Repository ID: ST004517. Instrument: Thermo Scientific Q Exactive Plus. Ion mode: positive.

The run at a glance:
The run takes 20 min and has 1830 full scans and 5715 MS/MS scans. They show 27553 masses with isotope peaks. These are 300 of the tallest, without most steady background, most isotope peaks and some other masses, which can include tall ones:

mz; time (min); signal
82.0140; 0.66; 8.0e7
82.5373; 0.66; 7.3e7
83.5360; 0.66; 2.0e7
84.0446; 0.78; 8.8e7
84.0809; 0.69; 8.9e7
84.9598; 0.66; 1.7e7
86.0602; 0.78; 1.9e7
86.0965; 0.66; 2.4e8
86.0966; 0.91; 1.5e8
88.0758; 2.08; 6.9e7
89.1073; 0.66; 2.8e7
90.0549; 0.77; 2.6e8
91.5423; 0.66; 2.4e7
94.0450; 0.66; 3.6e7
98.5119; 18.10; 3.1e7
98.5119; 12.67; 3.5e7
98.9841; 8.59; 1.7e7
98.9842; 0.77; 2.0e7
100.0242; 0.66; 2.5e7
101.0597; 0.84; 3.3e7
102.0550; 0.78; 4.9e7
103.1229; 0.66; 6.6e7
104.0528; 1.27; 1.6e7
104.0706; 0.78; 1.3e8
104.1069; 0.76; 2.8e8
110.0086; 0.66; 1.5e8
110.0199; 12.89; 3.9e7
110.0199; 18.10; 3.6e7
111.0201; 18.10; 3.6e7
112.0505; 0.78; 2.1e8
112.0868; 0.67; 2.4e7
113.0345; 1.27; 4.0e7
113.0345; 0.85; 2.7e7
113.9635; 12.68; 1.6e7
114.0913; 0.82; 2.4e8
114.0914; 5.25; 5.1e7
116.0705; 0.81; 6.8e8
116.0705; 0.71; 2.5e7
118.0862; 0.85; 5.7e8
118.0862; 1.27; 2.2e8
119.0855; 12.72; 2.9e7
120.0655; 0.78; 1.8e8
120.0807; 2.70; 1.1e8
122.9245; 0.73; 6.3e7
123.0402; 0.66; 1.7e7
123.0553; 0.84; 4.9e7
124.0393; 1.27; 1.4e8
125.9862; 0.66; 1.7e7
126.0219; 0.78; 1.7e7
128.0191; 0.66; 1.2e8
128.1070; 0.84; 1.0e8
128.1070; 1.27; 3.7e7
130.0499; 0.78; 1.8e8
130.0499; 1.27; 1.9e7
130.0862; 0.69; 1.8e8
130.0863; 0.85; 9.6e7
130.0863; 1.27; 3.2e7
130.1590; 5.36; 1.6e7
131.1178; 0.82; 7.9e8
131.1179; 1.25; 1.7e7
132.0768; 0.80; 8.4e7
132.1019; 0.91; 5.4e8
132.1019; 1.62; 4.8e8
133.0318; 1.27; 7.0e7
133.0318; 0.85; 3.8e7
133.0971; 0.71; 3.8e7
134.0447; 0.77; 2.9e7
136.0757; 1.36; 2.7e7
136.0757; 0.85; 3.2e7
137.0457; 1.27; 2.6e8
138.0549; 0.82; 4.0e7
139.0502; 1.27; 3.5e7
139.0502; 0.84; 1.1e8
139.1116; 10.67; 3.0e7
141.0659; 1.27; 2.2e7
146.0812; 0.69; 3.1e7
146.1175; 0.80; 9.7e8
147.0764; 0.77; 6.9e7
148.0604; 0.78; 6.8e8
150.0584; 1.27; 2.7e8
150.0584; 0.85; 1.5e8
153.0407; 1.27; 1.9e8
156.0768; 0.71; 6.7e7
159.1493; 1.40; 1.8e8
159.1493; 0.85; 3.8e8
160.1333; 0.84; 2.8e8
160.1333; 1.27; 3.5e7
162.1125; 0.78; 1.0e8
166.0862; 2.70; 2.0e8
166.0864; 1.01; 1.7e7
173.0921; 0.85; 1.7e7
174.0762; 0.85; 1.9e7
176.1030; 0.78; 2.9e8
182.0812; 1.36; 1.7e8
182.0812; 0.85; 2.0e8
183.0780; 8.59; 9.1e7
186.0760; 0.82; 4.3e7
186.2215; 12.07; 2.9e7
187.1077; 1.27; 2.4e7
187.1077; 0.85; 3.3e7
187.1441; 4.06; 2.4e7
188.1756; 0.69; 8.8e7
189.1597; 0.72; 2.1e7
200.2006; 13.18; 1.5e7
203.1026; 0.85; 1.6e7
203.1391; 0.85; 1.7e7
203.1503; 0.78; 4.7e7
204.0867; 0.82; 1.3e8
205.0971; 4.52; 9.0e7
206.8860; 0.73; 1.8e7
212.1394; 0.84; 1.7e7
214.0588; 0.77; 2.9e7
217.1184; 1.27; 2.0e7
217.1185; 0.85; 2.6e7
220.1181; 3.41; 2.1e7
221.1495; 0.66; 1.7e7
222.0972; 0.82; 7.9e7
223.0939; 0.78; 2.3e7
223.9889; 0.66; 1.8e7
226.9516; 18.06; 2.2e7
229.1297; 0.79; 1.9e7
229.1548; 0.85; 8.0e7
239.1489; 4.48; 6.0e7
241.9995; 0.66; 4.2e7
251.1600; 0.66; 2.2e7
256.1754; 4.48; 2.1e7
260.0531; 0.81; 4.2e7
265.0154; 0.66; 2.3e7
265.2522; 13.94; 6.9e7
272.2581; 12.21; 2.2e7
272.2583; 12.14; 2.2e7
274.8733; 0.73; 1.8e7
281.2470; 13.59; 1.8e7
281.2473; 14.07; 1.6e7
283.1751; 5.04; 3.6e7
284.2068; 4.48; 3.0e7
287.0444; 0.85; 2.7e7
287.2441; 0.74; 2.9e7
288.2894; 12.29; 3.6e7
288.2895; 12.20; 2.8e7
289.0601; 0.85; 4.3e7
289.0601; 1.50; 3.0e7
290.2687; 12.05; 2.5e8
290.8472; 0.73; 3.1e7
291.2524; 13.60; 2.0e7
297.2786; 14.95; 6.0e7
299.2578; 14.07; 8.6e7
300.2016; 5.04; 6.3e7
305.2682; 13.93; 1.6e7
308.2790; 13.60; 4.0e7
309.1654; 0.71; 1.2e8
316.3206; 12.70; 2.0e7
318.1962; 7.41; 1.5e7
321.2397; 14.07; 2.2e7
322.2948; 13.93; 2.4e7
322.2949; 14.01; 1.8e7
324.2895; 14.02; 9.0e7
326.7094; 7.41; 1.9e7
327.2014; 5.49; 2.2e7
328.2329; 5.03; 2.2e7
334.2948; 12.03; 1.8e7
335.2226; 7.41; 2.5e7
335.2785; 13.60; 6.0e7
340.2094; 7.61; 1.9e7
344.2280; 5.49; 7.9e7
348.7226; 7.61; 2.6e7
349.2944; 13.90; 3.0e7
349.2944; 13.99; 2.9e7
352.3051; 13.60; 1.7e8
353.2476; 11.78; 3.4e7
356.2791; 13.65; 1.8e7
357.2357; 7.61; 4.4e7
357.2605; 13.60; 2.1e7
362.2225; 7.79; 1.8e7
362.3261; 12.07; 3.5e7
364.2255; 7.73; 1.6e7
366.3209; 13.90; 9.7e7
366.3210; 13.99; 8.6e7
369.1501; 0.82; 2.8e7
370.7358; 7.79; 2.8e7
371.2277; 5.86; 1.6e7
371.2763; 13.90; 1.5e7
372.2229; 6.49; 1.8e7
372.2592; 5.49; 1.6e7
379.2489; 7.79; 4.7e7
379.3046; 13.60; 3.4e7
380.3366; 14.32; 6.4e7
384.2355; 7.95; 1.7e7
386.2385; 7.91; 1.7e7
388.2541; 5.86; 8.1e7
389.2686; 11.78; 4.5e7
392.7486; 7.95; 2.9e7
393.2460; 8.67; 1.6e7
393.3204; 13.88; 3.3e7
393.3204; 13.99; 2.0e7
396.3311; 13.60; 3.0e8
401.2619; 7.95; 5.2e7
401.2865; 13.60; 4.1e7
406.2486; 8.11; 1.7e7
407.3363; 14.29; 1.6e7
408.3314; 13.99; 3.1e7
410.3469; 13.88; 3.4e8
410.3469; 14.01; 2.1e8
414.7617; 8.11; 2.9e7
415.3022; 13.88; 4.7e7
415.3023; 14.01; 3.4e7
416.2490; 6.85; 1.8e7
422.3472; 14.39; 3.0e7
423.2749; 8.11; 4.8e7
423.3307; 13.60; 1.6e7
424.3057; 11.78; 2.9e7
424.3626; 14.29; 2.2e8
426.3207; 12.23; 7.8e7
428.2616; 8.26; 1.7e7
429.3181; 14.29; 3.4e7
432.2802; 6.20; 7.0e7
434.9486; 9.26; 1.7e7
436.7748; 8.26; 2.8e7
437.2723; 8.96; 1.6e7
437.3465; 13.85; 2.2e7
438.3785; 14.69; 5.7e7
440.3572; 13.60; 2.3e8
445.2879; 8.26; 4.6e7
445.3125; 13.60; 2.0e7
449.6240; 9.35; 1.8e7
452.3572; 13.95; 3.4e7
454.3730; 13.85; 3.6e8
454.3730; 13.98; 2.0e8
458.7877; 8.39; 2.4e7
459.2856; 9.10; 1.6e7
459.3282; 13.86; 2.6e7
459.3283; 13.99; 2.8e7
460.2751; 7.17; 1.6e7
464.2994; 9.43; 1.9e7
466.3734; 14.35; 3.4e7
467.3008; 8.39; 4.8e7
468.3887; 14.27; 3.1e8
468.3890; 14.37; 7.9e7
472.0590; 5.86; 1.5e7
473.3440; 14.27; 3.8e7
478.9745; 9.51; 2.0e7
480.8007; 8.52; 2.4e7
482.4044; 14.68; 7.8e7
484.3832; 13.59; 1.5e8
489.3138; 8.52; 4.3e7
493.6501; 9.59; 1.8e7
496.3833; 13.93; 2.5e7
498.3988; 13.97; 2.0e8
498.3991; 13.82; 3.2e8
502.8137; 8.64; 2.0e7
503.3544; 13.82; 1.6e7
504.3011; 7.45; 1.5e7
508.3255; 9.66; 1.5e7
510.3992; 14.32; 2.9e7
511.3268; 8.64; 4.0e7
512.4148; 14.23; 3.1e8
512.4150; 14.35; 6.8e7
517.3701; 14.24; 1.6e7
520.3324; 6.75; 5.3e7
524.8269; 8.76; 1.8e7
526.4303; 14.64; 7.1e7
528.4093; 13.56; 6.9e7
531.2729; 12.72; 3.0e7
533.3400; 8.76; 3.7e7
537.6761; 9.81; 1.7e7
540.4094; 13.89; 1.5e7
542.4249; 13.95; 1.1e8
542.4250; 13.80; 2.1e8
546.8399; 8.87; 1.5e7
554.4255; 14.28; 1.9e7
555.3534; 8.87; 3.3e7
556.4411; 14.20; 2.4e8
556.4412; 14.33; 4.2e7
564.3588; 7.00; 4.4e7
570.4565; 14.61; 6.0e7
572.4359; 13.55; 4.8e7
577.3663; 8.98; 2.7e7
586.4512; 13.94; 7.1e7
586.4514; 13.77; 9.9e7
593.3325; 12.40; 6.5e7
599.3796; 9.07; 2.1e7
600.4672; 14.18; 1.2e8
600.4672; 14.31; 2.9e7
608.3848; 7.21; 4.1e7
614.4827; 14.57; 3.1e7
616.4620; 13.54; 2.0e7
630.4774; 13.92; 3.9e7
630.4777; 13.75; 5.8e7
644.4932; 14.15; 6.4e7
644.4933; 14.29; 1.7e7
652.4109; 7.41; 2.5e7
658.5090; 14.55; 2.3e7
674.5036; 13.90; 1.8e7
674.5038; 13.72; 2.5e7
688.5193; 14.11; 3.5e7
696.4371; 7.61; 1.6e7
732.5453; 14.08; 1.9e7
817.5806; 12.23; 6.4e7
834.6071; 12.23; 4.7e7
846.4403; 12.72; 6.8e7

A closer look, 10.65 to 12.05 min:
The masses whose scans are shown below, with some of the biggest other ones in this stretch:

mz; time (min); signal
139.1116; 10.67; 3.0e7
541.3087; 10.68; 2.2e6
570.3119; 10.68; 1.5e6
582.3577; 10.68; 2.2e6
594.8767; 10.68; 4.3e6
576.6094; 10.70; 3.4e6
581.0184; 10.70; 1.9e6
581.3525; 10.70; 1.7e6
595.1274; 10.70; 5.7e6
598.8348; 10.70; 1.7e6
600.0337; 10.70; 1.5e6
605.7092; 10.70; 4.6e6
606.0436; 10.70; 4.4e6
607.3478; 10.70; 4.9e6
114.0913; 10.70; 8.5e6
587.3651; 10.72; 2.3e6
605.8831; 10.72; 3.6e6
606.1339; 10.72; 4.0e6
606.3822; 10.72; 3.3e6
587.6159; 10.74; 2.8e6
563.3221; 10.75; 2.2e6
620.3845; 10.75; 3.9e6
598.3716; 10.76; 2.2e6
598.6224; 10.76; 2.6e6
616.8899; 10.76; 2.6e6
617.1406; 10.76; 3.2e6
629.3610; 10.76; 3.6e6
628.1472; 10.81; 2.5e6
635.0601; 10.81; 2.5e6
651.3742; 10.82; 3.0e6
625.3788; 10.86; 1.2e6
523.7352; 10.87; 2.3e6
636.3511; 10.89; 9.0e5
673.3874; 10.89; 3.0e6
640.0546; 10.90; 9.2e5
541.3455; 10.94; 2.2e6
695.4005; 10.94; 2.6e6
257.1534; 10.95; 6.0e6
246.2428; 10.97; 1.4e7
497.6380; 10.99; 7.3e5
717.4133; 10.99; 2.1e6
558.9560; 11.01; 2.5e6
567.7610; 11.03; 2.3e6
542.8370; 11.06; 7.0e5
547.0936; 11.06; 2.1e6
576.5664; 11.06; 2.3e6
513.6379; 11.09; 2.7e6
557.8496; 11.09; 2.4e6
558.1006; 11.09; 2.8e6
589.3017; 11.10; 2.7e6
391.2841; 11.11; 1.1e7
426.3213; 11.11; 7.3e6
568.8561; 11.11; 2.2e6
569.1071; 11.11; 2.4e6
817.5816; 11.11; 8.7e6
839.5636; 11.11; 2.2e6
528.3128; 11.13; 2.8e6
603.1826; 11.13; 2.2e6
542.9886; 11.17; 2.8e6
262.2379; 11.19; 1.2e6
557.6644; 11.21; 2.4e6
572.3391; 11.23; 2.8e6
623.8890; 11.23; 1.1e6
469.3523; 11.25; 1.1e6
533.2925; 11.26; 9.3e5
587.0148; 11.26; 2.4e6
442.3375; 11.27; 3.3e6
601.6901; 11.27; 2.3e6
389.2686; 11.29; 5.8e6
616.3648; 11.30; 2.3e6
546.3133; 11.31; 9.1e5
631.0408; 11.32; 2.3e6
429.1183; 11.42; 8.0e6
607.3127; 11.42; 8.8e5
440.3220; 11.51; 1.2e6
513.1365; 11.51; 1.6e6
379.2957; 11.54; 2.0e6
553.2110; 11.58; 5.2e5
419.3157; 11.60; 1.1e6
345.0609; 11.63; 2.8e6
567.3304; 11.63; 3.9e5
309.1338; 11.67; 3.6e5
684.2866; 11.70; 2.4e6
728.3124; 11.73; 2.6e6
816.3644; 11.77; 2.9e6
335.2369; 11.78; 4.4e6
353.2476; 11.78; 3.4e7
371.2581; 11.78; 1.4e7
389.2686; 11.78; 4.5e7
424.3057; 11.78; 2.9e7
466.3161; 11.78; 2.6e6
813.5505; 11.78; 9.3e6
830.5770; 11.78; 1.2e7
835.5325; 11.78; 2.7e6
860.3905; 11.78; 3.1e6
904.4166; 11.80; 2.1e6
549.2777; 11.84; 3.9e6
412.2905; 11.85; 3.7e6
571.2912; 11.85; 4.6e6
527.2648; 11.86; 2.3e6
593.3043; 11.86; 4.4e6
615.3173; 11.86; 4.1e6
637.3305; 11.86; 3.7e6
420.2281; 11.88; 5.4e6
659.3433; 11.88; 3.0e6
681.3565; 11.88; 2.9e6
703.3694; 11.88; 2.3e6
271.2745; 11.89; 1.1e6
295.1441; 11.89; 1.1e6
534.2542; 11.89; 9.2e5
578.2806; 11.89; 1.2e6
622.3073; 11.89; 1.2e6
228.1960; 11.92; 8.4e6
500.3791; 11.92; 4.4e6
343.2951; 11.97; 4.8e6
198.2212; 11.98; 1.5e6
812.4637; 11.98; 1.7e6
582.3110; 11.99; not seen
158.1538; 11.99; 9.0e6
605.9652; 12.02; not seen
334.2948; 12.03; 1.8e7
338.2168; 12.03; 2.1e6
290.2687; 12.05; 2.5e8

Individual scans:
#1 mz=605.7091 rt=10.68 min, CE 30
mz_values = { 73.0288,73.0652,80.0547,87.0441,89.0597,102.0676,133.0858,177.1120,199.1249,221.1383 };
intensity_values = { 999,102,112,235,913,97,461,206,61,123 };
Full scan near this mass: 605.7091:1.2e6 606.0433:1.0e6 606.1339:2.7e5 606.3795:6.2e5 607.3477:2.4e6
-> Reads as multiply charged ion. Another ion of the same compound would help confirm this. The spectrum may be mixed.

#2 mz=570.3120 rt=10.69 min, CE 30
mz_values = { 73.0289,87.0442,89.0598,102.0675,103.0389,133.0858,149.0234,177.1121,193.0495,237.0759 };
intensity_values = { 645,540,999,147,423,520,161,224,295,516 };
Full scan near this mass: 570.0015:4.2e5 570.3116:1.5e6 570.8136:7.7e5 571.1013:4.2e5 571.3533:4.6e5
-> Ion formula C29H48NO8S+; adduct and structure open. A better scan would help confirm this. The spectrum may be mixed.
Assigned peaks:
73.0289 C3H5O2+
87.0442 C4H7O2+
103.0389 C4H7O3+
149.0234 C8H5O3+
193.0495 C10H9O4+
237.0759 C12H13O5+

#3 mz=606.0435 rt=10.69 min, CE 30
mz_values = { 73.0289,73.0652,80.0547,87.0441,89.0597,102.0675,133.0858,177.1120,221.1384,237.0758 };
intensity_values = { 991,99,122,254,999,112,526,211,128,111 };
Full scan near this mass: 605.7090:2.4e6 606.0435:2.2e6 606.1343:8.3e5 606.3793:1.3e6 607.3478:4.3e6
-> Fragments with one fitting formula: 89.0597 C4H9O2+, 87.0441 C4H7O2+, 73.0652 C4H9O+, 73.0289 C3H5O2+. Commonly read as 89.0597 (polyethylene glycol unit), though other structures fit. The spectrum may be mixed.

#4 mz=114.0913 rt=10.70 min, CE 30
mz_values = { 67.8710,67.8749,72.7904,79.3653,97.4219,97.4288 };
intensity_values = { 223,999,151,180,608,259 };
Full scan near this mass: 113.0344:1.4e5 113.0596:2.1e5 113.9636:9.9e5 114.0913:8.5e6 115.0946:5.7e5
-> Best ion formula, uncertain: C6H12NO+. A better scan would help confirm this. Some main peaks are unassigned, so the spectrum may be mixed.

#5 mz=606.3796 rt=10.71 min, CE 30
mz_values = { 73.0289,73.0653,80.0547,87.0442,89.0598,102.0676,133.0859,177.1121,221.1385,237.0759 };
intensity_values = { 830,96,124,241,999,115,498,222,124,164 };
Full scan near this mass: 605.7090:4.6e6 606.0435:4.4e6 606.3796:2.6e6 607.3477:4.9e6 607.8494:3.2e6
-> Fragments with one fitting formula: 89.0598 C4H9O2+, 87.0442 C4H7O2+, 73.0653 C4H9O+, 73.0289 C3H5O2+. Commonly read as 89.0598 (polyethylene glycol unit), though other structures fit. The spectrum may be mixed.

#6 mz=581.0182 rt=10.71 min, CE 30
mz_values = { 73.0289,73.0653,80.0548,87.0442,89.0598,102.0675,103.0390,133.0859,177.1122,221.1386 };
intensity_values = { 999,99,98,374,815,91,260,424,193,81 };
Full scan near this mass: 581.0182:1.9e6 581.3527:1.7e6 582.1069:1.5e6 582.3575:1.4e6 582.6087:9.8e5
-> Fragments with one fitting formula: 103.0390 C4H7O3+, 89.0598 C4H9O2+, 87.0442 C4H7O2+, 73.0653 C4H9O+, 73.0289 C3H5O2+. Commonly read as 89.0598 (polyethylene glycol unit), though other structures fit. The spectrum may be mixed.

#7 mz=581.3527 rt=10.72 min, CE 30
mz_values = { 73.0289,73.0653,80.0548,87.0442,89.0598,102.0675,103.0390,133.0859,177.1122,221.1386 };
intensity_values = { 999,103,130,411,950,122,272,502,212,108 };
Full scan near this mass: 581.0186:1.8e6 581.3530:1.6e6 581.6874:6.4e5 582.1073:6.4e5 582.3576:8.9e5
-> Fragments with one fitting formula: 103.0390 C4H7O3+, 89.0598 C4H9O2+, 87.0442 C4H7O2+, 73.0653 C4H9O+, 73.0289 C3H5O2+. Commonly read as 89.0598 (polyethylene glycol unit), though other structures fit. The spectrum may be mixed.

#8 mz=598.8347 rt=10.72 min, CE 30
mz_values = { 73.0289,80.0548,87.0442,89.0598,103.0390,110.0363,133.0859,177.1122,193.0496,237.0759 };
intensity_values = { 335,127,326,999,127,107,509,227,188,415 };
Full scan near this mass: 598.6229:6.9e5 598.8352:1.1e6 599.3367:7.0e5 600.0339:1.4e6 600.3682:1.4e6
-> Fragments with one fitting formula: 103.0390 C4H7O3+, 89.0598 C4H9O2+, 87.0442 C4H7O2+, 73.0289 C3H5O2+. Commonly read as 89.0598 (polyethylene glycol unit), though other structures fit. The spectrum may be mixed.

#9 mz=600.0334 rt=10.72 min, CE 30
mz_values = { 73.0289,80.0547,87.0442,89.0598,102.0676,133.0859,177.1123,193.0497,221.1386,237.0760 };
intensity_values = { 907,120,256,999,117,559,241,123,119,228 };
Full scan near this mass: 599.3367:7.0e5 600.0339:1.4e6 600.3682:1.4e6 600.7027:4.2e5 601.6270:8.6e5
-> Fragments with one fitting formula: 89.0598 C4H9O2+, 87.0442 C4H7O2+, 73.0289 C3H5O2+. Commonly read as 89.0598 (polyethylene glycol unit), though other structures fit. The spectrum may be mixed.

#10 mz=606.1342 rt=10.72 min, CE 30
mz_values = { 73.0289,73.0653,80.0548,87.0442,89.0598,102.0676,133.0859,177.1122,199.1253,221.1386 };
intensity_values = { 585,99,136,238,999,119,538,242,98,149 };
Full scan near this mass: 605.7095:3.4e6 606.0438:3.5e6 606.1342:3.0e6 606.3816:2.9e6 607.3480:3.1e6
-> Fragments with one fitting formula: 89.0598 C4H9O2+, 87.0442 C4H7O2+, 73.0653 C4H9O+, 73.0289 C3H5O2+. Commonly read as 89.0598 (polyethylene glycol unit), though other structures fit. The spectrum may be mixed.

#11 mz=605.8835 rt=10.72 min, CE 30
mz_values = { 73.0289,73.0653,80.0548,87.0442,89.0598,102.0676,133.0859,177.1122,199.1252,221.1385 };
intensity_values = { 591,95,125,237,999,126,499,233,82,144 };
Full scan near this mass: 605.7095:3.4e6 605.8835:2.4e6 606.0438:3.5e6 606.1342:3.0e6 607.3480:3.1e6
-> Fragments with one fitting formula: 89.0598 C4H9O2+, 87.0442 C4H7O2+, 73.0653 C4H9O+, 73.0289 C3H5O2+. Commonly read as 89.0598 (polyethylene glycol unit), though other structures fit. The spectrum may be mixed.

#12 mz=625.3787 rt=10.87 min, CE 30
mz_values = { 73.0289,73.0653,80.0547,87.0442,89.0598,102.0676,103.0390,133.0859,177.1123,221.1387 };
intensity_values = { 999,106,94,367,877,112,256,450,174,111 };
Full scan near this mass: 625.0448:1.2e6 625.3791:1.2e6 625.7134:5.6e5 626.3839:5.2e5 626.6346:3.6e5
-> Formula candidates: C30H57O13+ 0.73. Top candidate: [M+H]+ of C30H56O13. Assuming C30H57O13+: assigned product ions: 221.1387 C10H21O5+, 177.1123 C8H17O4+, 103.0390 C4H7O3+, 89.0598 C4H9O2+, 87.0442 C4H7O2+, 73.0653 C4H9O+, 73.0289 C3H5O2+. The spectrum may be mixed.

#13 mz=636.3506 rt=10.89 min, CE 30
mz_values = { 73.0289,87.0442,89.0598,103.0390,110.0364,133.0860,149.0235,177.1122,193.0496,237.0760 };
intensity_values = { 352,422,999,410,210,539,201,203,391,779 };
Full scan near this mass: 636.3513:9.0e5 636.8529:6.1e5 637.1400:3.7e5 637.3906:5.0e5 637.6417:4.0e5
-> Fragments with one fitting formula: 103.0390 C4H7O3+, 89.0598 C4H9O2+, 87.0442 C4H7O2+, 73.0289 C3H5O2+. Commonly read as 89.0598 (polyethylene glycol unit), though other structures fit. Formula candidates: C35H51NNaO8+ 0.15.

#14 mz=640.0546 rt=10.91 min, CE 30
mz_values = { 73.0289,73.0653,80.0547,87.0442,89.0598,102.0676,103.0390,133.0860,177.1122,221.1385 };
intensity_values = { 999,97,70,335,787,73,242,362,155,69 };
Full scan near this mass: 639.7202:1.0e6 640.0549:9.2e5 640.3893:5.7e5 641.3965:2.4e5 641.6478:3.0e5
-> Fragments with one fitting formula: 103.0390 C4H7O3+, 89.0598 C4H9O2+, 87.0442 C4H7O2+, 73.0653 C4H9O+, 73.0289 C3H5O2+. Commonly read as 89.0598 (polyethylene glycol unit), though other structures fit. Formula candidates: C21H23NO20P+ 0.13. The spectrum may be mixed.

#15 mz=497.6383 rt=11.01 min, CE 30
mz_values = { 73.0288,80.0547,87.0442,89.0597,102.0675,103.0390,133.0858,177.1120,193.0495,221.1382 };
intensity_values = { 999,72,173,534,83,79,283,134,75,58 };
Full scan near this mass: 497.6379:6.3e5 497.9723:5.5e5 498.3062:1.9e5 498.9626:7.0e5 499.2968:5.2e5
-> Fragments with one fitting formula: 103.0390 C4H7O3+, 89.0597 C4H9O2+, 87.0442 C4H7O2+, 73.0288 C3H5O2+. Commonly read as 89.0597 (polyethylene glycol unit), though other structures fit. The spectrum may be mixed.

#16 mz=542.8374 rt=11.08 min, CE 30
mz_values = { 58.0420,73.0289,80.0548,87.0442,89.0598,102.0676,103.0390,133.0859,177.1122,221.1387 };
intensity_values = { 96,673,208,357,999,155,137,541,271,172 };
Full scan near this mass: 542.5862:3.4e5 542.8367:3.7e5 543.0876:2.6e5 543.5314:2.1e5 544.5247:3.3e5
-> Fragments with one fitting formula: 103.0390 C4H7O3+, 89.0598 C4H9O2+, 87.0442 C4H7O2+, 73.0289 C3H5O2+. Commonly read as 89.0598 (polyethylene glycol unit), though other structures fit. The spectrum may be mixed.

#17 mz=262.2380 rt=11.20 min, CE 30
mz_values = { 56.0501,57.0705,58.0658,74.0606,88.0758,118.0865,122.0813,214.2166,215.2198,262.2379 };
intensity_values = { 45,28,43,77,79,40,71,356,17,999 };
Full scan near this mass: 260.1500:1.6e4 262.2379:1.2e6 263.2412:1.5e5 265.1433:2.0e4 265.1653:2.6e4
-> Ion formula C14H32NO3+; adduct and structure open.
Assigned peaks:
56.0501 C3H6N+
57.0705 C4H9+
58.0658 C3H8N+
74.0606 C3H8NO+
88.0758 C4H10NO+
118.0865 C5H12NO2+
122.0813 C4H12NO3+
214.2166 C13H28NO+
262.2379 C14H32NO3+ (precursor)

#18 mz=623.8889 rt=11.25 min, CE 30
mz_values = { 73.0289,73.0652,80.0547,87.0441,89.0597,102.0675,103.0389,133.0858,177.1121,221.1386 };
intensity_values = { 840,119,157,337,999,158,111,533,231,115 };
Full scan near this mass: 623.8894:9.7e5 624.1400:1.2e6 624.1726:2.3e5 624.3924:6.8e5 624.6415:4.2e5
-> Fragments with one fitting formula: 103.0389 C4H7O3+, 89.0597 C4H9O2+, 87.0441 C4H7O2+, 73.0652 C4H9O+, 73.0289 C3H5O2+. Commonly read as 89.0597 (polyethylene glycol unit), though other structures fit. The spectrum may be mixed.

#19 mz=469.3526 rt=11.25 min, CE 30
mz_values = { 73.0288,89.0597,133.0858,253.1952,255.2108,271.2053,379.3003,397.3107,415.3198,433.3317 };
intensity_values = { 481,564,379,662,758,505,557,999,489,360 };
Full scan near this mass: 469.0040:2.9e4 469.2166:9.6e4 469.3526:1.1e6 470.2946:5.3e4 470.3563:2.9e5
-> C27H49O6+; most likely C27H48O6 as [M+H]+. No structure assigned. Class: Steroids and steroid derivatives.
Assigned peaks:
73.0288 C3H5O2+
253.1952 C19H25+
255.2108 C19H27+
379.3003 C27H39O+
397.3107 C27H41O2+
415.3198 C27H43O3+
433.3317 C27H45O4+

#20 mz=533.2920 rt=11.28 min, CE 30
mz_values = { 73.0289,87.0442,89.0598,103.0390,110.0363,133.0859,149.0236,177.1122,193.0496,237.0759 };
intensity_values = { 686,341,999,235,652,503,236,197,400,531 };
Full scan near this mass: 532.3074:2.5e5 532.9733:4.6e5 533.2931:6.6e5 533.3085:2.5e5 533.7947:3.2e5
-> Fragments with one fitting formula: 103.0390 C4H7O3+, 89.0598 C4H9O2+, 87.0442 C4H7O2+, 73.0289 C3H5O2+. Commonly read as 89.0598 (polyethylene glycol unit), though other structures fit. Formula candidates: C21H45N2O13+ 0.11. The spectrum may be mixed.

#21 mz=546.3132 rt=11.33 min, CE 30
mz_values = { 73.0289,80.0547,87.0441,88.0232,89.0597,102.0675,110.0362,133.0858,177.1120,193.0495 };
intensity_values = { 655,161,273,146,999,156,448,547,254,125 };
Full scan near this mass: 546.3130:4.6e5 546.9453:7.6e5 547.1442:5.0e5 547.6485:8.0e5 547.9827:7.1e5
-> Fragments with one fitting formula: 89.0597 C4H9O2+, 87.0441 C4H7O2+, 73.0289 C3H5O2+. Commonly read as 89.0597 (polyethylene glycol unit), though other structures fit. Formula candidates: C23H48NO13+ 0.10. The spectrum may be mixed.

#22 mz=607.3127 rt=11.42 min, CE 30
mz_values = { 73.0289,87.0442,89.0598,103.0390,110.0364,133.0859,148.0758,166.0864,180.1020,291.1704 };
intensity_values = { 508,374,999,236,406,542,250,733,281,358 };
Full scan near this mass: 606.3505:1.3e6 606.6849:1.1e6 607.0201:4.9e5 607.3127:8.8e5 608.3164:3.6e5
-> Ion formula C33H43N4O7+; adduct and structure open.
Assigned peaks:
73.0289 C3H5O2+
87.0442 C4H7O2+
103.0390 C4H7O3+
110.0364 C6H6O2+•
148.0758 C9H10NO+
166.0864 C9H12NO2+
180.1020 C10H14NO2+
291.1704 C16H23N2O3+

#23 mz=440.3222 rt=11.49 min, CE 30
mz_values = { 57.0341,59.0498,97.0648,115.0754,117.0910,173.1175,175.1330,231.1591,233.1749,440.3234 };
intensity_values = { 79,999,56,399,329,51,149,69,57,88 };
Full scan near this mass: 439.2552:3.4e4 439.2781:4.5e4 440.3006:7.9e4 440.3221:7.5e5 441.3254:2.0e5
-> C21H46NO8+; most likely C21H42O8 as [M+NH4]+. No structure assigned. Class: Organooxygen compounds.
Assigned peaks:
57.0341 C3H5O+
59.0498 C3H7O+
97.0648 C6H9O+
115.0754 C6H11O2+
117.0910 C6H13O2+
173.1175 C9H17O3+
175.1330 C9H19O3+
231.1591 C12H23O4+
233.1749 C12H25O4+
440.3234 C21H46NO8+ (precursor)
Structure candidates for C21H42O8 [M+NH4]+, most likely first:
CC(O)COC(C)COC(C)COC(C)COC(C)COC(C)COCC1CO1 (in silico) (10%)
CC(=O)COC(C)COC(C)COC(C)COC(C)COC(C)COC(C)CO (in silico) (3%)
something else (87%)

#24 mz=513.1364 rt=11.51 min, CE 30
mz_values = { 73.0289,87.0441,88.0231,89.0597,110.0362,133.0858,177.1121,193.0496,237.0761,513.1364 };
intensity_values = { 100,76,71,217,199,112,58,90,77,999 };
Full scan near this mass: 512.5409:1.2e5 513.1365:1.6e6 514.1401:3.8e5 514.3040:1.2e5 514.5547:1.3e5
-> C24H26NaO11+; most likely C24H26O11 as [M+Na]+. No structure assigned. Another ion of the same compound would help confirm this.
Assigned peaks:
73.0289 C3H5O2+
87.0441 C4H7O2+
89.0597 C4H9O2+
110.0362 C6H6O2+•
177.1121 C8H17O4+
193.0496 C10H9O4+
237.0761 C12H13O5+
513.1364 C24H26NaO11+ (precursor)

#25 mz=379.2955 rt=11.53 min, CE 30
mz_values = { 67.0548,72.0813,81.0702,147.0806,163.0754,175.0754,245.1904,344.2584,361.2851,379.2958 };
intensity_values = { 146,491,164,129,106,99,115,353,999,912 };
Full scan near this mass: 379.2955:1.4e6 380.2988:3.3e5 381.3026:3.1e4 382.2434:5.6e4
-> C22H39N2O3+; most likely C22H38N2O3 as [M+H]+. No structure assigned.
Assigned peaks:
67.0548 C5H7+
72.0813 C4H10N+
81.0702 C6H9+
147.0806 C10H11O+
163.0754 C10H11O2+
175.0754 C11H11O2+
245.1904 C17H25O+
344.2584 C22H34NO2+
361.2851 C22H37N2O2+
379.2958 C22H39N2O3+ (precursor)

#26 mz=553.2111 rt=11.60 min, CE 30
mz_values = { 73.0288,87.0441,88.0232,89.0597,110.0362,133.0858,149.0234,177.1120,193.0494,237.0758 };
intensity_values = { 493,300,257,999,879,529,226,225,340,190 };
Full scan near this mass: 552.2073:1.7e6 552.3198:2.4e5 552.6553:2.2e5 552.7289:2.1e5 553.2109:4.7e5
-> C26H34NO12+; most likely C26H30O12 as [M+NH4]+. No structure assigned. The selected precursor is its M+1 isotope peak. The spectrum may be mixed.

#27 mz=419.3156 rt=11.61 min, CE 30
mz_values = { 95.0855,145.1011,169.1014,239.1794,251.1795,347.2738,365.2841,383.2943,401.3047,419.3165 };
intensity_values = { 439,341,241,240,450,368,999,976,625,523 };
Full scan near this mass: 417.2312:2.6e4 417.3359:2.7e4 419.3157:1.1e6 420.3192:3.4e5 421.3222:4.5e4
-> Ion formula C26H43O4+; adduct and structure open. Class: Steroids and steroid derivatives.
Assigned peaks:
95.0855 C7H11+
145.1011 C11H13+
169.1014 C13H13+
347.2738 C26H35+
365.2841 C26H37O+
383.2943 C26H39O2+
401.3047 C26H41O3+
419.3165 C26H43O4+ (precursor)

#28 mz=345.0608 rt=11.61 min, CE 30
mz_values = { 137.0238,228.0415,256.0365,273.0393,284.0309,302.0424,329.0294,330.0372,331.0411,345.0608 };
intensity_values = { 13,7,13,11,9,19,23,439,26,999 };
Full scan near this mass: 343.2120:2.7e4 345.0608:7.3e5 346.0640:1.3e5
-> Ion formula C17H13O8+; adduct and structure open. Class: Flavonoids.
Assigned peaks:
329.0294 C16H9O8+
330.0372 C16H10O8+•
345.0608 C17H13O8+ (precursor)

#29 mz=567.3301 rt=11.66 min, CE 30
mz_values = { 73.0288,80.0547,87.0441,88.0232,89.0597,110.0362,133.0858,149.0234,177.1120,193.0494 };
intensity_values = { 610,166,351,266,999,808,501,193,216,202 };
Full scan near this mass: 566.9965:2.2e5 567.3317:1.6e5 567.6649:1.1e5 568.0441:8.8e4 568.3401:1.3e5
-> Fragments with one fitting formula: 89.0597 C4H9O2+, 87.0441 C4H7O2+, 73.0288 C3H5O2+. Commonly read as 89.0597 (polyethylene glycol unit), though other structures fit. Formula candidates: C34H47O7+ 0.26. The spectrum may be mixed.

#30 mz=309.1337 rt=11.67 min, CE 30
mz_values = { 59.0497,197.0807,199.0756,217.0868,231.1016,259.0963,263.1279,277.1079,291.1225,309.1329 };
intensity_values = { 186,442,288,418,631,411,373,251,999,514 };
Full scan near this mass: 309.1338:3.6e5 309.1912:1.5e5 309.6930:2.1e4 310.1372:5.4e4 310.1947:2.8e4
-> C16H21O6+; most likely C16H20O6 as [M+H]+. No structure assigned.
Assigned peaks:
59.0497 C3H7O+
197.0807 C10H13O4+
199.0756 C13H11O2+
217.0868 C13H13O3+
231.1016 C14H15O3+
259.0963 C15H15O4+
263.1279 C15H19O4+
277.1079 C15H17O5+
291.1225 C16H19O5+
309.1329 C16H21O6+ (precursor)

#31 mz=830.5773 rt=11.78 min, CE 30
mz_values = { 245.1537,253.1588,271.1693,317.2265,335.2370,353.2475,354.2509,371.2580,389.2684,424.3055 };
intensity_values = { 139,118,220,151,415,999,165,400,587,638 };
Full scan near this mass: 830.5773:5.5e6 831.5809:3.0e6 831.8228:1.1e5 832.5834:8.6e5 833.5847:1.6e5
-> Tentatively 3-alpha-7-beta-12-keto, CC(CCC(=O)O)C1CCC2C3C(O)CC4CC(O)CCC4(C)C3CC(=O)C12C (C24H38O5, [2M+NH4]+). Class: Steroids and steroid derivatives. Another ion of the same compound would help confirm this.
Assigned peaks:
245.1537 C16H21O2+
253.1588 C18H21O+
271.1693 C18H23O2+
317.2265 C24H29+
335.2370 C24H31O+
353.2475 C24H33O2+
371.2580 C24H35O3+
389.2684 C24H37O4+
424.3055 C24H42NO5+

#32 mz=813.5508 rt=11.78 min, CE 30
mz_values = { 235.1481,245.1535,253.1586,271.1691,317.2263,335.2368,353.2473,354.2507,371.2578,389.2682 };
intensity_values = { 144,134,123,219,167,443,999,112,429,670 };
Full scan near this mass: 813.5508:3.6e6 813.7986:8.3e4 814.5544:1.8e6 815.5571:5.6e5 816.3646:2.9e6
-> Elutes with scan 31, and the two masses fit one molecule, C24H38O5, as [2M+NH4]+ there and [2M+H]+ here. The ion is then C48H77O10+.
Assigned peaks:
235.1481 C18H19+
245.1535 C16H21O2+
253.1586 C18H21O+
271.1691 C18H23O2+
317.2263 C24H29+
335.2368 C24H31O+
353.2473 C24H33O2+
371.2578 C24H35O3+
389.2682 C24H37O4+

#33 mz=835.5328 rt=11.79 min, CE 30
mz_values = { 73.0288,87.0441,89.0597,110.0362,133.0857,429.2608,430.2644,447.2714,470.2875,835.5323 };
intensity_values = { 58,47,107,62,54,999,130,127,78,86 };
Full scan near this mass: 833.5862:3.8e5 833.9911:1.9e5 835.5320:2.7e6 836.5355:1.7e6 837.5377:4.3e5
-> Comes out with scan 31, and together they fit one molecule, C24H38O5, as [2M+NH4]+ there and [2M+Na]+ here. So this ion is probably C48H76NaO10+.
Assigned peaks:
73.0288 C3H5O2+
87.0441 C4H7O2+
429.2608 C24H38NaO5+
447.2714 C24H40NaO6+
835.5323 C48H76NaO10+ (precursor)

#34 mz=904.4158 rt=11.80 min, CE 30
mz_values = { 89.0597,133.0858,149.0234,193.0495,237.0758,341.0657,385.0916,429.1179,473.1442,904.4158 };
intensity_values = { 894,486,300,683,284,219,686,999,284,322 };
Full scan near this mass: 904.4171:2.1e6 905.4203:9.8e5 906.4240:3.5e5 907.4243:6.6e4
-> C42H66NO20+; most likely C42H62O20 as [M+NH4]+. No structure assigned. Class: Benzene and substituted derivatives.
Assigned peaks:
89.0597 C4H9O2+
149.0234 C8H5O3+
193.0495 C10H9O4+
237.0758 C12H13O5+
341.0657 C18H13O7+
385.0916 C20H17O8+
429.1179 C22H21O9+
473.1442 C24H25O10+
904.4158 C42H66NO20+ (precursor)
Structure candidates for C42H62O20 [M+NH4]+, most likely first:
O=C(OCCOCCOCCOCCOCCOCCO)c1ccc(C(=O)OCCOC(=O)c2ccc(C(=O)OCCOCCOCCOCCOCCOCCO)cc2)cc1 (in silico) (6%)
O=C(OCCOCCOCCOCCOCCOCCO)c1cccc(C(=O)OCCOC(=O)c2cccc(C(=O)OCCOCCOCCOCCOCCOCCO)c2)c1 (in silico) (4%)
something else (90%)

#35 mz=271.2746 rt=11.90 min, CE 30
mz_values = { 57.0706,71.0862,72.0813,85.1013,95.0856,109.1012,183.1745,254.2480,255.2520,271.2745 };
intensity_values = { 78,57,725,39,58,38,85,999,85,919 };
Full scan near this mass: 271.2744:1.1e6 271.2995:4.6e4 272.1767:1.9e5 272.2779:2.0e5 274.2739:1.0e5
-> C16H35N2O+; most likely C16H34N2O as [M+H]+. No structure assigned.
Assigned peaks:
57.0706 C4H9+
71.0862 C5H11+
72.0813 C4H10N+
95.0856 C7H11+
183.1745 C12H23O+
254.2480 C16H32NO+
271.2745 C16H35N2O+ (precursor)

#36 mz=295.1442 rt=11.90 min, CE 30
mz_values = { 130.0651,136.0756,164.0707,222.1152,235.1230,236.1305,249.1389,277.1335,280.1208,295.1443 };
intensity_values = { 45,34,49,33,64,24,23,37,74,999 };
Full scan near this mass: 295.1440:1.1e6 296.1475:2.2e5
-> Ion formula C18H19N2O2+; adduct and structure open. Class: Indoles and derivatives.
Assigned peaks:
130.0651 C9H8N+
136.0756 C8H10NO+
164.0707 C9H10NO2+
222.1152 C15H14N2+•
235.1230 C16H15N2+
236.1305 C16H16N2+•
249.1389 C17H17N2+
277.1335 C18H17N2O+
280.1208 C17H16N2O2+•
295.1443 C18H19N2O2+ (precursor)

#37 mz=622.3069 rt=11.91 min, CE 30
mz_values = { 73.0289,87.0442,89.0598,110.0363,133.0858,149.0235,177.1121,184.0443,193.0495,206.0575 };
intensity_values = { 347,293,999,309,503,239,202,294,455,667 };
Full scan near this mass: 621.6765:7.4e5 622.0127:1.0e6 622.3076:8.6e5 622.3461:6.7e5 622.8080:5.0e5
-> Ion formula C28H48NO14+; adduct and structure open. Class: Benzene and substituted derivatives.
Assigned peaks:
73.0289 C3H5O2+
87.0442 C4H7O2+
89.0598 C4H9O2+
110.0363 C6H6O2+•
149.0235 C8H5O3+
177.1121 C8H17O4+
184.0443 C4H10NO7+
193.0495 C10H9O4+
206.0575 C11H10O4+•

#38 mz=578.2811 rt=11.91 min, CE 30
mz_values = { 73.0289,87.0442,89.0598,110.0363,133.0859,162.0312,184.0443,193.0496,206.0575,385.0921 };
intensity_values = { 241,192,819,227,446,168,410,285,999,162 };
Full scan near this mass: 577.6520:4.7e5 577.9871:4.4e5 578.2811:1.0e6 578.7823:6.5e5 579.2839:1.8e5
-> Ion formula C26H44NO13+; adduct and structure open. Class: Benzene and substituted derivatives.
Assigned peaks:
73.0289 C3H5O2+
87.0442 C4H7O2+
89.0598 C4H9O2+
110.0363 C6H6O2+•
162.0312 C9H6O3+•
184.0443 C4H10NO7+
193.0496 C10H9O4+
206.0575 C11H10O4+•

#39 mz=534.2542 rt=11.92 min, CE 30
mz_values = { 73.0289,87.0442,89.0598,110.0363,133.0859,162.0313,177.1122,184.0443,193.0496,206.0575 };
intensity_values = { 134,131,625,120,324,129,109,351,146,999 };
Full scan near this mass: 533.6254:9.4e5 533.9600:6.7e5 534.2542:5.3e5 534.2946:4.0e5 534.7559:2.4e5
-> Formula candidates: C24H40NO12+ 0.83. Top candidate: [M+NH4]+ of C24H36O12. Assuming C24H40NO12+: assigned ions: 193.0496 C10H9O4+, 184.0443 C4H10NO7+, 177.1122 C8H17O4+, 89.0598 C4H9O2+, 87.0442 C4H7O2+, 73.0289 C3H5O2+. The spectrum may be mixed.

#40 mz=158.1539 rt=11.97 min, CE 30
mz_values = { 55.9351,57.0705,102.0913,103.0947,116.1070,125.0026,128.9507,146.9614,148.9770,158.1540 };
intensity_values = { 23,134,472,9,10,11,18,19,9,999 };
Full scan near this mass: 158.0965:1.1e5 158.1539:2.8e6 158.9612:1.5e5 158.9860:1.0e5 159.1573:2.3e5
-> C9H20NO+; most likely C9H19NO as [M+H]+. No structure assigned.
Assigned peaks:
57.0705 C4H9+
102.0913 C5H12NO+
158.1540 C9H20NO+ (precursor)

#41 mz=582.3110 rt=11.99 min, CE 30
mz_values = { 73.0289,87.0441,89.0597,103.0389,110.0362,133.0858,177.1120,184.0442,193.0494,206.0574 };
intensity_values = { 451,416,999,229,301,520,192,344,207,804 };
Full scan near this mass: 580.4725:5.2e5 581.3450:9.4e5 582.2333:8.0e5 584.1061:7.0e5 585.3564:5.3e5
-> Ion formula C26H48NO13+; adduct and structure open.
Assigned peaks:
73.0289 C3H5O2+
87.0441 C4H7O2+
89.0597 C4H9O2+
103.0389 C4H7O3+
110.0362 C6H6O2+•
177.1120 C8H17O4+
184.0442 C4H10NO7+
193.0494 C10H9O4+
206.0574 C11H10O4+•

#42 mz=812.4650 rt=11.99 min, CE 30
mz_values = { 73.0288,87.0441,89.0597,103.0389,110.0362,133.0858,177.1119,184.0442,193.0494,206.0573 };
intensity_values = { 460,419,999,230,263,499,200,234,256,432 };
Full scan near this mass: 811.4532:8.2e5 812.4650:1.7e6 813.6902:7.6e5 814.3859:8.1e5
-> Fragments with one fitting formula: 103.0389 C4H7O3+, 89.0597 C4H9O2+, 87.0441 C4H7O2+, 73.0288 C3H5O2+. Commonly read as 89.0597 (polyethylene glycol unit), though other structures fit.

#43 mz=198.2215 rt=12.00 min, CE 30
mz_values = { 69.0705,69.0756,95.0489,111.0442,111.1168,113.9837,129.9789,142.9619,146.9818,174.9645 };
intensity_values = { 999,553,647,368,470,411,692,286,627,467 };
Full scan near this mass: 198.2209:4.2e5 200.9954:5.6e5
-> Best ion formula, uncertain: C13H28N+. Some main peaks are unassigned, so the spectrum may be mixed.

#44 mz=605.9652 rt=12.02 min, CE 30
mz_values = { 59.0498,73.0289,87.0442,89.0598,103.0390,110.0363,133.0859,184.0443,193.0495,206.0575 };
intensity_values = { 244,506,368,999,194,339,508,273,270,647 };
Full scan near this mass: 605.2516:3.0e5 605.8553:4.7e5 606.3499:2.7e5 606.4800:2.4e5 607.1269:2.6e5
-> Fragments with one fitting formula: 103.0390 C4H7O3+, 89.0598 C4H9O2+, 87.0442 C4H7O2+, 73.0289 C3H5O2+, 59.0498 C3H7O+. Commonly read as 89.0598 (polyethylene glycol unit), though other structures fit.

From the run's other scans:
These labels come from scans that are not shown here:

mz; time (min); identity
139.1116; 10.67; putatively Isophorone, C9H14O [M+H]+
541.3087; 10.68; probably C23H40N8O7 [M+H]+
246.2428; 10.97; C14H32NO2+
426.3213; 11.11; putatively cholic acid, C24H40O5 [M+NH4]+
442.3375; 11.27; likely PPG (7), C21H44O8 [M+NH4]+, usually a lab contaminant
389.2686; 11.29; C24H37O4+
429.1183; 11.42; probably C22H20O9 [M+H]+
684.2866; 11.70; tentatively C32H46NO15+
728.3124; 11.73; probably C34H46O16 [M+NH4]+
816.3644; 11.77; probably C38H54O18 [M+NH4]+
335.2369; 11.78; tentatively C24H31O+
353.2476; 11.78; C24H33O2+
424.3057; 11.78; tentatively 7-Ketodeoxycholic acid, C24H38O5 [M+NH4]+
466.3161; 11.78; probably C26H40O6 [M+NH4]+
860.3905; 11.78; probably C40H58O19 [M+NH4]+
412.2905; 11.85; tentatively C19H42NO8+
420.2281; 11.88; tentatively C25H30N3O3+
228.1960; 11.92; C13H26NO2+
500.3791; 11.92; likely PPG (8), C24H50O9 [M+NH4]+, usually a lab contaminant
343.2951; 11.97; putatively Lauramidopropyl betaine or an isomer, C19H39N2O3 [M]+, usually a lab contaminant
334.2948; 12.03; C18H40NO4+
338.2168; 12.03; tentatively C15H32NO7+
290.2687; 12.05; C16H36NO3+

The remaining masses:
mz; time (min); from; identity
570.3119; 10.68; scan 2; probably C29H48NO8S+ (the spectrum may be mixed)
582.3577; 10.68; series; likely an ethoxylated polymer, one of a series 44.026 Da apart in neutral mass
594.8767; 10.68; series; likely an ethoxylated polymer, one of a series 44.026 Da apart in neutral mass
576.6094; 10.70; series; likely an ethoxylated polymer, one of a series 44.026 Da apart in neutral mass
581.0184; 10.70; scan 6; unlabelled
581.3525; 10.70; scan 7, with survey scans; probably an isotope peak of 581.0184
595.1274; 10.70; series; likely an ethoxylated polymer, one of a series 44.026 Da apart in neutral mass
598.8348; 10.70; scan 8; unlabelled
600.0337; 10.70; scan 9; unlabelled
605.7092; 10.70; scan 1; probably a multiply charged ion, in a PEG-type series, so probably a contaminant
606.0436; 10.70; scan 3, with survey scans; probably an isotope peak of 605.7092
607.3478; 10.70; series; likely an ethoxylated polymer, one of a series 44.026 Da apart in neutral mass
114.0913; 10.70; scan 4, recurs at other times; tentatively C6H12NO+ (the spectrum may be mixed) (perhaps background, or a peak's tail)
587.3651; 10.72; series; likely an ethoxylated polymer, one of a series 44.026 Da apart in neutral mass
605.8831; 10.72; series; likely an ethoxylated polymer, one of a series 44.026 Da apart in neutral mass
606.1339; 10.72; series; likely an ethoxylated polymer, one of a series 44.026 Da apart in neutral mass
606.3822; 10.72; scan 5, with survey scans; probably an isotope peak of 605.7092
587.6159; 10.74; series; likely an ethoxylated polymer, one of a series 44.026 Da apart in neutral mass
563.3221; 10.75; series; likely an ethoxylated polymer, one of a series 44.026 Da apart in neutral mass
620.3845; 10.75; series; likely an ethoxylated polymer, one of a series 44.026 Da apart in neutral mass
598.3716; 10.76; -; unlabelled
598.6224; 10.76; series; likely an ethoxylated polymer, one of a series 44.026 Da apart in neutral mass
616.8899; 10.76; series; likely an ethoxylated polymer, one of a series 44.026 Da apart in neutral mass
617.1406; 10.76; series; likely an ethoxylated polymer, one of a series 44.026 Da apart in neutral mass
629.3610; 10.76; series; likely an ethoxylated polymer, one of a series 44.026 Da apart in neutral mass
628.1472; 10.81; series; likely an ethoxylated polymer, one of a series 44.026 Da apart in neutral mass
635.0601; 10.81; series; likely an ethoxylated polymer, one of a series 44.026 Da apart in neutral mass
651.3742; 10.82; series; likely an ethoxylated polymer, one of a series 44.026 Da apart in neutral mass
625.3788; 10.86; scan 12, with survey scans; probably an isotope peak of 625.0446
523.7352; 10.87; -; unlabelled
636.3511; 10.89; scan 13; unlabelled
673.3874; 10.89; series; likely an ethoxylated polymer, one of a series 44.026 Da apart in neutral mass
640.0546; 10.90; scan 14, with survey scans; probably an isotope peak of 639.7200
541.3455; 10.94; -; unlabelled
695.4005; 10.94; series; likely an ethoxylated polymer, one of a series 44.026 Da apart in neutral mass
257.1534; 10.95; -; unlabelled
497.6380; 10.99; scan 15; unlabelled
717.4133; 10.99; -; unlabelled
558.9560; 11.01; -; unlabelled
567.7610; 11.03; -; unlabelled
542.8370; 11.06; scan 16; unlabelled
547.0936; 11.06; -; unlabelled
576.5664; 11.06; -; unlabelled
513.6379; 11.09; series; likely an ethoxylated polymer, one of a series 44.026 Da apart in neutral mass
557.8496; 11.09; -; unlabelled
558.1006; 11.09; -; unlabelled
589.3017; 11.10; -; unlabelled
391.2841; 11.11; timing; probably [M+H-H2O]+ of the molecule that gives 426.3213 (putatively cholic acid)
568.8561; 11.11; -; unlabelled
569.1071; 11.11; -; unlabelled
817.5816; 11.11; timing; probably [2M+H]+ of the molecule that gives 426.3213 (putatively cholic acid)
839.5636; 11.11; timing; probably [2M+Na]+ of the molecule that gives 426.3213 (putatively cholic acid)
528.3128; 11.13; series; likely an ethoxylated polymer, one of a series 44.026 Da apart in neutral mass
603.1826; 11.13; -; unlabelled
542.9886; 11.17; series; likely an ethoxylated polymer, one of a series 44.026 Da apart in neutral mass
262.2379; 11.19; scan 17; C14H32NO3+
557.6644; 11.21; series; likely an ethoxylated polymer, one of a series 44.026 Da apart in neutral mass
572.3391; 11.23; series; likely an ethoxylated polymer, one of a series 44.026 Da apart in neutral mass
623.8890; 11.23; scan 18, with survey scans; probably an isotope peak of 623.3889
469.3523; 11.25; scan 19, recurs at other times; probably C27H48O6 [M+H]+ (perhaps background, or a peak's tail)
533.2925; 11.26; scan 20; unlabelled
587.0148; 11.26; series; likely an ethoxylated polymer, one of a series 44.026 Da apart in neutral mass
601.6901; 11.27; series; likely an ethoxylated polymer, one of a series 44.026 Da apart in neutral mass
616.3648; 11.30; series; likely an ethoxylated polymer, one of a series 44.026 Da apart in neutral mass
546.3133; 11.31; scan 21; unlabelled
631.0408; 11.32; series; likely an ethoxylated polymer, one of a series 44.026 Da apart in neutral mass
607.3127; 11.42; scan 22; C33H43N4O7+
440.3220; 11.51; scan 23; probably C21H42O8 [M+NH4]+
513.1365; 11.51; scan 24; probably C24H26O11 [M+Na]+
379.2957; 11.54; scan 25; probably C22H38N2O3 [M+H]+
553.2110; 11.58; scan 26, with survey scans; probably an isotope peak of 552.2076
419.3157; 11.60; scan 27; C26H43O4+
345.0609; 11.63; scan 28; C17H13O8+
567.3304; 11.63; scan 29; unlabelled
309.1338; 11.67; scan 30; probably C16H20O6 [M+H]+
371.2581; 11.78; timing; probably [M+H-2H2O]+ of the molecule that gives 424.3057 (tentatively 7-Ketodeoxycholic acid)
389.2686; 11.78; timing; probably [M+H-H2O]+ of the molecule that gives 424.3057 (tentatively 7-Ketodeoxycholic acid)
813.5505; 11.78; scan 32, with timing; probably [2M+H]+ of the molecule that gives 424.3057 (tentatively 7-Ketodeoxycholic acid)
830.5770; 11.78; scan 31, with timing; tentatively 3-alpha-7-beta-12-keto, C24H38O5 [2M+NH4]+, though it may just be [2M+NH4]+ of the molecule that gives 424.3057 (tentatively 7-Ketodeoxycholic acid)
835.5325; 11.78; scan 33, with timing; probably [2M+Na]+ of the molecule that gives 424.3057 (tentatively 7-Ketodeoxycholic acid)
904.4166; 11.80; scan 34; probably C42H62O20 [M+NH4]+
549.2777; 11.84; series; likely an ethoxylated polymer, one of a series 44.026 Da apart in neutral mass
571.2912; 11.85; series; likely an ethoxylated polymer, one of a series 44.026 Da apart in neutral mass
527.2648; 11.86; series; likely an ethoxylated polymer, one of a series 44.026 Da apart in neutral mass
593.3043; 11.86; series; likely an ethoxylated polymer, one of a series 44.026 Da apart in neutral mass
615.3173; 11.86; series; likely an ethoxylated polymer, one of a series 44.026 Da apart in neutral mass
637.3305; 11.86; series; likely an ethoxylated polymer, one of a series 44.026 Da apart in neutral mass
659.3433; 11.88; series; likely an ethoxylated polymer, one of a series 44.026 Da apart in neutral mass
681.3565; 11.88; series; likely an ethoxylated polymer, one of a series 44.026 Da apart in neutral mass
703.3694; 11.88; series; likely an ethoxylated polymer, one of a series 44.026 Da apart in neutral mass
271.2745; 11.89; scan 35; probably C16H34N2O [M+H]+
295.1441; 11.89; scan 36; C18H19N2O2+
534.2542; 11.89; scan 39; unlabelled
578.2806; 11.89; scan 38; C26H44NO13+
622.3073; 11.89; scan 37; C28H48NO14+
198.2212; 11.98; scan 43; tentatively C13H28N+ (the spectrum may be mixed)
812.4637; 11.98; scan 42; unlabelled
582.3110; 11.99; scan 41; C26H48NO13+ (not in the survey scan, so doubtful)
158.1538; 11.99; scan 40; probably C9H19NO [M+H]+
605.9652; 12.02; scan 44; unlabelled

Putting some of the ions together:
- At 11.11 min, 4 masses probably come from one molecule, putatively cholic acid (C24H40O5): 426.3213 [M+NH4]+, 391.2841 [M+H-H2O]+, 817.5816 [2M+H]+ and 839.5636 [2M+Na]+.
- At 11.78 min, 5 masses probably come from one molecule, tentatively 7-Ketodeoxycholic acid (C24H38O5): 424.3057 [M+NH4]+, 389.2686 [M+H-H2O]+, 371.2581 [M+H-2H2O]+, 813.5505 [2M+H]+ and 835.5325 [2M+Na]+.